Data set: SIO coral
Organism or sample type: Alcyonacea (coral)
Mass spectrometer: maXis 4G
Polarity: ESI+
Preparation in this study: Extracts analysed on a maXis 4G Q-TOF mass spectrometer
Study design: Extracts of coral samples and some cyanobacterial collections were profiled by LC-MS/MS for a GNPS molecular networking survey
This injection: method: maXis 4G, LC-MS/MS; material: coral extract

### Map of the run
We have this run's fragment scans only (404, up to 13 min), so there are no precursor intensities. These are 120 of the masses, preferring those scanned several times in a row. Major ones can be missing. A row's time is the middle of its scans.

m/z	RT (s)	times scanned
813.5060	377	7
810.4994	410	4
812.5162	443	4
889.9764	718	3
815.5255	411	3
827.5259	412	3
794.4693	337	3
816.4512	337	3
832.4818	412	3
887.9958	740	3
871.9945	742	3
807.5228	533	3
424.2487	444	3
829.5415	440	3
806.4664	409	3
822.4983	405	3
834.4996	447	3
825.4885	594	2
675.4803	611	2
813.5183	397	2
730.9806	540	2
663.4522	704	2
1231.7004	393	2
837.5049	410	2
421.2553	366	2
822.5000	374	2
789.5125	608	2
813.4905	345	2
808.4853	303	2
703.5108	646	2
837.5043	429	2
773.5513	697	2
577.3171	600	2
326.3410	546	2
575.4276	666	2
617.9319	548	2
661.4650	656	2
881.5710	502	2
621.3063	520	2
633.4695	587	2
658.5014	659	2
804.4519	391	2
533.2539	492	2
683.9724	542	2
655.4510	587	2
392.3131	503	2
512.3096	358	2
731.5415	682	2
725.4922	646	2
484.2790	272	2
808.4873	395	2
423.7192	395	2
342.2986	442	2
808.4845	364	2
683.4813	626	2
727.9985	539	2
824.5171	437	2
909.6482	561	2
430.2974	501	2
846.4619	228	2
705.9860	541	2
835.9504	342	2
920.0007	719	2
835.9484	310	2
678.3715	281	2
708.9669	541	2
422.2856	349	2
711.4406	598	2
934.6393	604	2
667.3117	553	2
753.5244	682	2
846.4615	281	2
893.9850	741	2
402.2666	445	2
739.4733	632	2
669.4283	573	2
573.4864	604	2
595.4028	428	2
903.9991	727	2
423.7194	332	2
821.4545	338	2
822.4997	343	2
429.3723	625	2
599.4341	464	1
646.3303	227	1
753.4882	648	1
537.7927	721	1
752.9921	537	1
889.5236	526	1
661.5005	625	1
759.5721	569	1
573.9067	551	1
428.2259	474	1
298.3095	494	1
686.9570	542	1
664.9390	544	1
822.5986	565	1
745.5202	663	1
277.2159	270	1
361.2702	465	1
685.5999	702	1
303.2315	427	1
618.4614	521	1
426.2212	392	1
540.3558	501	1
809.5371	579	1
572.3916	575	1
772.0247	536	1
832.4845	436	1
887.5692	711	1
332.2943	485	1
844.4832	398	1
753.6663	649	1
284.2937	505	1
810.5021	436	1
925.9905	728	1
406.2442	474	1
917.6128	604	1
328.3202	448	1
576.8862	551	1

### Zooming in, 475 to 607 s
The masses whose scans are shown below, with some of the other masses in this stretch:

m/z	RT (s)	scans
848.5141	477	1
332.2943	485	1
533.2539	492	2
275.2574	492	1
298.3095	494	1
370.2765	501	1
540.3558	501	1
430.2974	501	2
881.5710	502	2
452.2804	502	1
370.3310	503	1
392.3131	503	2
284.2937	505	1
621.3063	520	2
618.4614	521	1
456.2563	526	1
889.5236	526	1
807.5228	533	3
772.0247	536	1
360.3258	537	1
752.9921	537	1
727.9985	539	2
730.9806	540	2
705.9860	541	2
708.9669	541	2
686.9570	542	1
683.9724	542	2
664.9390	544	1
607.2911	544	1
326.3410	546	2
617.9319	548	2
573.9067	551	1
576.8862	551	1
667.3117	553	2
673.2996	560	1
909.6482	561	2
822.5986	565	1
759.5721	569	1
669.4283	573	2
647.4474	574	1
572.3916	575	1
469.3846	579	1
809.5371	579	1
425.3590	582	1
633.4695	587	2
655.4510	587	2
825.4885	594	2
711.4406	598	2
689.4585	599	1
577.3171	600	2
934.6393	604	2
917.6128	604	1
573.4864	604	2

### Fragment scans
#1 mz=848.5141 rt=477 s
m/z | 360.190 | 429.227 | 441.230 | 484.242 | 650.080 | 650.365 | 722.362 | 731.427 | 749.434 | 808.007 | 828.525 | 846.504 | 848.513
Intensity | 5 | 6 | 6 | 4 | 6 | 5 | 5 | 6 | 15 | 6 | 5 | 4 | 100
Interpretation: Ion formula probably C44H75NNaO13+. Another ion of the same compound would help confirm this.

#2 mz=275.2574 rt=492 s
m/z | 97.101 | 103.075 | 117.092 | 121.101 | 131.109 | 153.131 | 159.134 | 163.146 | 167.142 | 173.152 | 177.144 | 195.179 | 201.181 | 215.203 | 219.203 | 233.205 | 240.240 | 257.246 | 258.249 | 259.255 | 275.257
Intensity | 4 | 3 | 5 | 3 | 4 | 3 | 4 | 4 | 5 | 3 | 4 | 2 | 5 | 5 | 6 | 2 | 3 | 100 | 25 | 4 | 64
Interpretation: The ion is C16H35O3+. Another ion of the same compound would help confirm this. Confidence 0.96.
Peaks:
97.101 = C7H13+
257.246 = C16H33O2+ (loss of H2O)
275.257 = C16H35O3+ precursor

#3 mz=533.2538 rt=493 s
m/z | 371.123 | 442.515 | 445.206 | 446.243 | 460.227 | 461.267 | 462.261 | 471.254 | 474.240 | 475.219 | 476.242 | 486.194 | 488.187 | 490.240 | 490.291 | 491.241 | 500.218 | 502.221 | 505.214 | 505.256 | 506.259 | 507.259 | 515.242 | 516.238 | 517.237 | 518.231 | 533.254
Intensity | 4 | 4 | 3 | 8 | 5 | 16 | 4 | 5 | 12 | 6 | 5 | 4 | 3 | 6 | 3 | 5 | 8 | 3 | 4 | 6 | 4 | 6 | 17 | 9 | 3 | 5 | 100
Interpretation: Likely formula C33H32N4O3 ([M+H]+, ion C33H33N4O3+). This scan alone may not settle the call. Confidence 0.75.
Peaks:
460.227 = C32H30NO2+ (loss of CH3N3O)
461.267 = C31H33N4+ (loss of C2O3)
471.254 = C32H31N4+ (loss of CH2O3)
476.242 = C32H32N2O2+•
486.194 = C32H26N2O3+•
491.241 = C31H31N4O2+ (loss of C2H2O)
500.218 = C32H28N4O2+•
505.256 = C32H33N4O2+ (loss of CO)
515.242 = C33H31N4O2+ (loss of H2O)
517.237 = C33H31N3O3+•
518.231 = C32H30N4O3+•
533.254 = C33H33N4O3+ precursor

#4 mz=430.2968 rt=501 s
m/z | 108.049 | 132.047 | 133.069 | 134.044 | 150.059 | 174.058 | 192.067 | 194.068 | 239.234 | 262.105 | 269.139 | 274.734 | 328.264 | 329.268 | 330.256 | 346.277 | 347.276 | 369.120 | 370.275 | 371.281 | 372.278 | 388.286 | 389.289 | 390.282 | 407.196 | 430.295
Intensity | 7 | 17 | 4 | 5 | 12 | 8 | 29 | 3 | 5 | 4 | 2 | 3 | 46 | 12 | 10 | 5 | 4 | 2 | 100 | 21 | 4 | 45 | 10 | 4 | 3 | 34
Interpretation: Losses from the precursor: C2H2O to 388.286, C2H4O2 to 370.275. Candidate ion formulas, none certain: C23H44NO4S+ 0.31. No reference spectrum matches.

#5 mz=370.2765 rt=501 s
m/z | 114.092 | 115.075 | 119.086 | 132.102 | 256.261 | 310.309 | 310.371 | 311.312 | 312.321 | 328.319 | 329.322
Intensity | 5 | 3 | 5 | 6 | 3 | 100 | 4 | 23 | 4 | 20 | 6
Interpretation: By mass alone: 132.102 C6H14NO2+, 119.086 C9H11+. Candidate ion formulas, none certain: C21H40NO2S+ 0.24. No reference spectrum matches.

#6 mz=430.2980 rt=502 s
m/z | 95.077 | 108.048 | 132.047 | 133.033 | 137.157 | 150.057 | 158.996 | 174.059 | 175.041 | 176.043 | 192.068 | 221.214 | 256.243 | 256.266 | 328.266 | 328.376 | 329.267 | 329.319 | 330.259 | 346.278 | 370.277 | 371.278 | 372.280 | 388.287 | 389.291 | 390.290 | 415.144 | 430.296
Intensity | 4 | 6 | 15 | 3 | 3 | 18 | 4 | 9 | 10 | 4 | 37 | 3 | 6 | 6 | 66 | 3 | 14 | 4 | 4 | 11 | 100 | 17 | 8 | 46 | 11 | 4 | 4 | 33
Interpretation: Losses from the precursor: C2H2O to 388.287, C2H4O2 to 370.277. Candidate ion formulas, none certain: C23H44NO4S+ 0.78. Top candidate: [M+H]+ of C23H43NO4S. Assuming C23H44NO4S+: fragments: 388.287 C21H42NO3S+, 370.277 C21H40NO2S+, 346.278 C19H40NO2S+, 328.266 C19H38NOS+, 192.068 C7H14NO3S+, 174.059 C7H12NO2S+, 150.057 C5H12NO2S+, 132.047 C5H10NOS+, 108.048 C3H10NOS+. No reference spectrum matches.

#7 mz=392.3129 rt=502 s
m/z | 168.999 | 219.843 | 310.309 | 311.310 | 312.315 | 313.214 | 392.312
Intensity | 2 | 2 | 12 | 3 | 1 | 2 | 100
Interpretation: The ion is C22H43NNaO3+. Another ion of the same compound would help confirm this. Confidence 0.96.
Peaks:
310.309 = C20H40NO+ (loss of C2H3NaO2)
392.312 = C22H43NNaO3+ precursor

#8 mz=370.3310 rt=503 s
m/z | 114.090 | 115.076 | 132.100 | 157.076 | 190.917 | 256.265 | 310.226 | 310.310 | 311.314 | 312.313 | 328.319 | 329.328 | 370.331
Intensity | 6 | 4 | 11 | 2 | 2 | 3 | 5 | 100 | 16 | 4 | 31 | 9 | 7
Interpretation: The ion is C22H44NO3+. Confidence 0.98.
Peaks:
310.310 = C20H40NO+ (loss of C2H4O2)
328.319 = C20H42NO2+ (loss of C2H2O)
370.331 = C22H44NO3+ precursor

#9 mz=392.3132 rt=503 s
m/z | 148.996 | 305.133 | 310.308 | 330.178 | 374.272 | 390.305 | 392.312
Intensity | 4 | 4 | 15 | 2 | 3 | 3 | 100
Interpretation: The ion is C22H43NNaO3+. Another ion of the same compound would help confirm this.

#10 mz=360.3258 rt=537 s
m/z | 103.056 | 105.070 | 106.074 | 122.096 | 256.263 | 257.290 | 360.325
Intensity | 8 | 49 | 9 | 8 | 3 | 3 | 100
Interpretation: [M+H]+ of C24H41NO; probably C16 0 N-Acyl 2-phenylethylamine, CCCCCCCCCCCCCCCC(=O)NCCc1ccccc1 or a near isomer. Confidence 0.80.
Peaks:
105.070 = C8H9+
122.096 = C8H12N+
256.263 = C16H34NO+
360.325 = C24H42NO+ precursor

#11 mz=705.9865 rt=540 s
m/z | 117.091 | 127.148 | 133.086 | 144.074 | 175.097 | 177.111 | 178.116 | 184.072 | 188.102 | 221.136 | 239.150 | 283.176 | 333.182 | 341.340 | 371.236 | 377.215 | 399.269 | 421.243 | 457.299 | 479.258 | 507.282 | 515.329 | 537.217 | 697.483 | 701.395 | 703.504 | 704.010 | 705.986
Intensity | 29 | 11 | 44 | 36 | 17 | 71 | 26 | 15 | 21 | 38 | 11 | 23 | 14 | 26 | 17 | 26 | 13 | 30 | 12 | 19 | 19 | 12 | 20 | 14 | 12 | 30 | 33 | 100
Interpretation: By mass alone: 133.086 C6H13O3+, 127.148 C9H19+, 117.091 C6H13O2+. Often a marker: 133.086 (polyethylene glycol unit); isomers are possible. No formula scored well. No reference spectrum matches.

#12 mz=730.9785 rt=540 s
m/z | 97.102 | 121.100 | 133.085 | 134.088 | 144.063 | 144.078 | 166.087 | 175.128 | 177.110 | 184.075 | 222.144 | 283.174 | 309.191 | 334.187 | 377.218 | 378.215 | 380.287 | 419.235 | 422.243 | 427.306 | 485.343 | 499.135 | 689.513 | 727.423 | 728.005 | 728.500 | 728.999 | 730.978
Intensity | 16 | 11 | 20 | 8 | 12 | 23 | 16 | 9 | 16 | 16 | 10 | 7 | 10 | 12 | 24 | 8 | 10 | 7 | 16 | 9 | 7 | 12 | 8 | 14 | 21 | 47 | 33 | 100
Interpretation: By mass alone: 121.100 C9H13+, 97.102 C7H13+. No formula scored well. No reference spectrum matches.

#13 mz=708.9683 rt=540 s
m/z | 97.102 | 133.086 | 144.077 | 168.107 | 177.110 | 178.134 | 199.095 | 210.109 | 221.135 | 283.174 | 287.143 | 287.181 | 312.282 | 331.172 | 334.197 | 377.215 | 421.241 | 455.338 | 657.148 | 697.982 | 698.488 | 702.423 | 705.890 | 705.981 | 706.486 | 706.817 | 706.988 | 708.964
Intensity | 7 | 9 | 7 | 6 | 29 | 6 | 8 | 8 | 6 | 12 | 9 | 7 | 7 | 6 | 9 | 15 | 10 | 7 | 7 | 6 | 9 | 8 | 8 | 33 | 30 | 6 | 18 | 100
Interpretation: By mass alone: 133.086 C6H13O3+, 97.102 C7H13+. Often a marker: 133.086 (polyethylene glycol unit); isomers are possible. No formula scored well. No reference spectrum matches.

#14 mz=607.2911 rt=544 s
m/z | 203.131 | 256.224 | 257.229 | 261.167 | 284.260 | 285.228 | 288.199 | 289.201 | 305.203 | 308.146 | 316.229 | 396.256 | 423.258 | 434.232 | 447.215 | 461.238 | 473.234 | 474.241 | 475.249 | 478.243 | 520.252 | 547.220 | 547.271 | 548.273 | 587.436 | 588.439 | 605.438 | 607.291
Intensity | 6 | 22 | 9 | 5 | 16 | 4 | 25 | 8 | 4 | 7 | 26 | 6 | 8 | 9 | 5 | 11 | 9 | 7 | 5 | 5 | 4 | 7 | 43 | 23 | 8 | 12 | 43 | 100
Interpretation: Ion formula probably C36H39N4O5+. This scan alone may not settle the call.

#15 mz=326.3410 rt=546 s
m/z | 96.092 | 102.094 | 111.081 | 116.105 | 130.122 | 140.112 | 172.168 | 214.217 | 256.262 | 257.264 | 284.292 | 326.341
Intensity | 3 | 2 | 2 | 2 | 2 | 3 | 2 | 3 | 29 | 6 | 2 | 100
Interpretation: [M+H]+ of C21H43NO; probably amylamine-C16:0, CCCCCCCCCCCCCCCC(=O)NCCCCC or a near isomer. This scan alone may not settle the call. Confidence 0.75.
Structure candidates for C21H43NO [M+H]+, most likely first:
amylamine-C16:0, CCCCCCCCCCCCCCCC(=O)NCCCCC: 0.25
N-dodecylnonanamide, CCCCCCCCCCCCNC(=O)CCCCCCCC: 0.05
N-(3-methylbutyl)hexadecanamide, CCCCCCCCCCCCCCCC(=O)NCCC(C)C: 0.03
not listed: 0.67
Peaks:
130.122 = C7H16NO+
172.168 = C10H22NO+
256.262 = C16H34NO+ (loss of C5H10)
326.341 = C21H44NO+ precursor

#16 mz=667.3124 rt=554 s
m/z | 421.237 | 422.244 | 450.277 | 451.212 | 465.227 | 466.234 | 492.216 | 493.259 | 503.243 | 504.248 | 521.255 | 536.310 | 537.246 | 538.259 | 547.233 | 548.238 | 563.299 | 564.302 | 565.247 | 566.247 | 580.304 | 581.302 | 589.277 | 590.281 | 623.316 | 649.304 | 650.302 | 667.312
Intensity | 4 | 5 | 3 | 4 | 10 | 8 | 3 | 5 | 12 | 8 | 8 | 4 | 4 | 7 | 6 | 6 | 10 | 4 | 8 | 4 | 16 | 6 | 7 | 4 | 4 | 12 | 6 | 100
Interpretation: Ion formula probably C38H43N4O7+. Confidence 0.55.
Peaks:
450.277 = C32H36NO+
492.216 = C32H30NO4+
504.248 = C29H34N3O5+
521.255 = C32H33N4O3+
536.310 = C34H40N4O2+•
537.246 = C32H33N4O4+
538.259 = C34H36NO5+
547.233 = C33H31N4O4+
548.238 = C30H34N3O7+
565.247 = C35H35NO6+•
580.304 = C37H42NO5+ (loss of CHN3O2)
581.302 = C36H41N2O5+ (loss of C2H2N2O2)
589.277 = C36H37N4O4+ (loss of C2H6O3)
590.281 = C33H40N3O7+ (loss of C5H3N)
667.312 = C38H43N4O7+ precursor

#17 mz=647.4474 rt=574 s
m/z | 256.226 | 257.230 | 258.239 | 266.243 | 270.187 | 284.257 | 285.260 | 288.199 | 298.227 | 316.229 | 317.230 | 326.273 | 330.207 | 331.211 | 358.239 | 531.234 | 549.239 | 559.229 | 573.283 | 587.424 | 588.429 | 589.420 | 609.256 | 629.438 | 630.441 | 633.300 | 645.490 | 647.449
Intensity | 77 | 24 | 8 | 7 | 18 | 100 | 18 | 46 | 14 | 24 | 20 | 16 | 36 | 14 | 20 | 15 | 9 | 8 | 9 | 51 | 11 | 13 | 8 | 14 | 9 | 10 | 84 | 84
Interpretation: Losses from the precursor: H2O to 629.438, C2H4O2 to 587.424. No formula scored well. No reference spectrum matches.

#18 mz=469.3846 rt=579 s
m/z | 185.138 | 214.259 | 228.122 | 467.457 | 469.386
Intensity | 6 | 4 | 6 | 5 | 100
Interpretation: The ion is C26H54NaO5+. Another ion of the same compound would help confirm this.

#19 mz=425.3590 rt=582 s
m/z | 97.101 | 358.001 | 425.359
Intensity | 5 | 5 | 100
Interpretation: The ion is C24H50NaO4+. Another ion of the same compound would help confirm this.

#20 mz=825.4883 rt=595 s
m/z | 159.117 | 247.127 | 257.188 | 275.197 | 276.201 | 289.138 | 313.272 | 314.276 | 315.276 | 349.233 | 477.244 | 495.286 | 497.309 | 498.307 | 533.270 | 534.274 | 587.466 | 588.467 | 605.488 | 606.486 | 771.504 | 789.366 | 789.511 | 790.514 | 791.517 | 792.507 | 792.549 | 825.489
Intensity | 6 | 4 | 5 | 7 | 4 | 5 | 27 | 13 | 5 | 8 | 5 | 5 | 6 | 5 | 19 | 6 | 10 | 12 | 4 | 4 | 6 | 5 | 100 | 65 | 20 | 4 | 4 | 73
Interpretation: Losses from the precursor: HCl to 789.511. By mass alone: 159.117 C12H15+. No formula scored well. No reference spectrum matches.

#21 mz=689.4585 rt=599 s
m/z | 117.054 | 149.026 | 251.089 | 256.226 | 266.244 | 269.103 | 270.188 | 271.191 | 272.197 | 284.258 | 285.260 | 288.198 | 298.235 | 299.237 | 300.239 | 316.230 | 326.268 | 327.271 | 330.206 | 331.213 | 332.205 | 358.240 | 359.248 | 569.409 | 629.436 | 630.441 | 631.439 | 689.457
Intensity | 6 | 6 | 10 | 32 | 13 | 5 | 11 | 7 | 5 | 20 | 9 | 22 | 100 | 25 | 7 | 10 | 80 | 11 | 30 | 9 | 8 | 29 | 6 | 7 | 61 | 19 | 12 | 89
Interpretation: Losses from the precursor: C2H4O2 to 629.436. By mass alone: 117.054 C5H9O3+. No formula scored well. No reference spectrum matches.

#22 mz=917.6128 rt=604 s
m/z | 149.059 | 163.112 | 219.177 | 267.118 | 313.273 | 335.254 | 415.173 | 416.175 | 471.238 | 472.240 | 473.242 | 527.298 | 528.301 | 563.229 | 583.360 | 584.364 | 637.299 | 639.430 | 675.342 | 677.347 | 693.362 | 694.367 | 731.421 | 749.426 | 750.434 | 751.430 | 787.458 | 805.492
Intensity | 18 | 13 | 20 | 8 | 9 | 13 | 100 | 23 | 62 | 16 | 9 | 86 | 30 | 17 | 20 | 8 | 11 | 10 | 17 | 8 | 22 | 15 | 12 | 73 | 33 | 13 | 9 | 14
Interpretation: Tentatively CC(C)(C)c1cc(CCC(=O)OCC(CO)(COC(=O)CCc2cc(C(C)(C)C)c(O)c(C(C)(C)C)c2)COC(=O)CCc2cc(C(C)(C)C)c(O)c(C(C)(C)C)c2)cc(C(C)(C)C)c1O (C56H84O10, [M+H]+). Confidence 0.64.
Structure candidates for C56H84O10 [M+H]+, most likely first:
CC(C)(C)c1cc(CCC(=O)OCC(CO)(COC(=O)CCc2cc(C(C)(C)C)c(O)c(C(C)(C)C)c2)COC(=O)CCc2cc(C(C)(C)C)c(O)c(C(C)(C)C)c2)cc(C(C)(C)C)c1O: 0.64
not listed: 0.36
Peaks:
149.059 = C9H9O2+
163.112 = C11H15O+
313.273 = C19H37O3+
415.173 = C23H27O7+
471.238 = C27H35O7+
527.298 = C31H43O7+
563.229 = C32H35O9+
583.360 = C35H51O7+
637.299 = C36H45O10+
693.362 = C40H53O10+
694.367 = C40H54O10+•
749.426 = C44H61O10+
750.434 = C44H62O10+•

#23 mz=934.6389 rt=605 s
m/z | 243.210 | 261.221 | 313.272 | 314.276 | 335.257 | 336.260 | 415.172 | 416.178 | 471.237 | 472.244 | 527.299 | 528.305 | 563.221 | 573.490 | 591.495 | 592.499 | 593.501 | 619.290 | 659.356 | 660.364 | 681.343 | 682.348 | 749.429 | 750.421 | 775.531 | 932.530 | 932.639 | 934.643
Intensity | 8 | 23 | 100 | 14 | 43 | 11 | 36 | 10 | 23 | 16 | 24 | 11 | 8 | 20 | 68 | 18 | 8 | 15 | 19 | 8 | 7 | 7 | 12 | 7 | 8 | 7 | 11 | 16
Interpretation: Elutes with scan 22, and the two masses fit one molecule, C56H84O10, as [M+H]+ there and [M+NH4]+ here. So this ion is probably C56H88NO10+.
Structure candidates for C56H84O10 [M+NH4]+, most likely first:
CC(C)(C)c1cc(CCC(=O)OCC(CO)(COC(=O)CCc2cc(C(C)(C)C)c(O)c(C(C)(C)C)c2)COC(=O)CCc2cc(C(C)(C)C)c(O)c(C(C)(C)C)c2)cc(C(C)(C)C)c1O: 0.34
not listed: 0.66
Peaks:
243.210 = C18H27+
261.221 = C18H29O+
313.272 = C19H37O3+
335.257 = C21H35O3+
415.172 = C23H27O7+
471.237 = C27H35O7+
527.299 = C31H43O7+
528.305 = C31H44O7+•
573.490 = C40H63NO+•
591.495 = C37H67O5+
750.421 = C43H60NO10+
775.531 = C45H75O10+

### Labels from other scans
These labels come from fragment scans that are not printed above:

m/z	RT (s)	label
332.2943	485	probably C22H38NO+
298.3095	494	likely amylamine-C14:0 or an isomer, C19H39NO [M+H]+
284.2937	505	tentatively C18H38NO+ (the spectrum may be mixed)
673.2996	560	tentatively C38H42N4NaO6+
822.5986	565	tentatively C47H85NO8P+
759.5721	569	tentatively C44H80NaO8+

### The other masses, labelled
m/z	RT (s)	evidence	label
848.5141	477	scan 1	tentatively C44H75NNaO13+
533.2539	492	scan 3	probably C33H32N4O3 [M+H]+
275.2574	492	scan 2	probably C16H35O3+
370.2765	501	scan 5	unknown
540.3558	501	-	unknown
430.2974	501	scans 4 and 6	unknown
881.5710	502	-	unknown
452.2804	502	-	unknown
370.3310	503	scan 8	C22H44NO3+
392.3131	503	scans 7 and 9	probably C22H43NNaO3+
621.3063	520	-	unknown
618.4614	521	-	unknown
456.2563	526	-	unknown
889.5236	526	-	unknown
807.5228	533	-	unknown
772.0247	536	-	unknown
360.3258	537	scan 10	likely C16 0 N-Acyl 2-phenylethylamine or an isomer, C24H41NO [M+H]+
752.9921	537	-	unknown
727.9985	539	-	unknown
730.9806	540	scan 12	unknown
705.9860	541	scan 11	unknown
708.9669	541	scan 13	unknown
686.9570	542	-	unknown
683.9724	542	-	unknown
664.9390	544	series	likely an ethoxylated polymer, one of a series with steps of C2H4O
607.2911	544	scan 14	tentatively C36H39N4O5+
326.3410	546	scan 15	likely amylamine-C16:0 or an isomer, C21H43NO [M+H]+, usually a lab contaminant
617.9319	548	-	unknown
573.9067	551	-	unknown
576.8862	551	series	likely an ethoxylated polymer, one of a series with steps of C2H4O
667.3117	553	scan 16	tentatively C38H43N4O7+
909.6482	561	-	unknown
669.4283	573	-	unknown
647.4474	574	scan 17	unknown
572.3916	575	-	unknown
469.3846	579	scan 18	probably C26H54NaO5+
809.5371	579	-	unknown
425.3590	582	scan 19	probably C24H50NaO4+
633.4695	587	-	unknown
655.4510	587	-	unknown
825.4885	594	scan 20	unknown
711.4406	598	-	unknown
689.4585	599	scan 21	unknown
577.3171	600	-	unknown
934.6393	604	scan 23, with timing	probably [M+NH4]+ of the molecule that gives 917.6128 (C56H84O10), usually a lab contaminant
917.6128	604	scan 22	tentatively CC(C)(C)c1cc(CCC(=O)OCC(CO)(COC(=O)CCc2cc(C(C)(C)C)c(O)c(C(C)(C)C)c2)COC(=O)CCc2cc(C(C)(C)C)c(O)c(C(C)(C)C)c2)cc(C(C)(C)C)c1O, C56H84O10 [M+H]+, usually a lab contaminant
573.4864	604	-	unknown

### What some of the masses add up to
- At 604 s, 2 masses probably come from one molecule, tentatively CC(C)(C)c1cc(CCC(=O)OCC(CO)(COC(=O)CCc2cc(C(C)(C)C)c(O)c(C(C)(C)C)c2)COC(=O)CCc2cc(C(C)(C)C)c(O)c(C(C)(C)C)c2)cc(C(C)(C)C)c1O (C56H84O10), usually a lab contaminant: 917.6128 [M+H]+ and 934.6393 [M+NH4]+.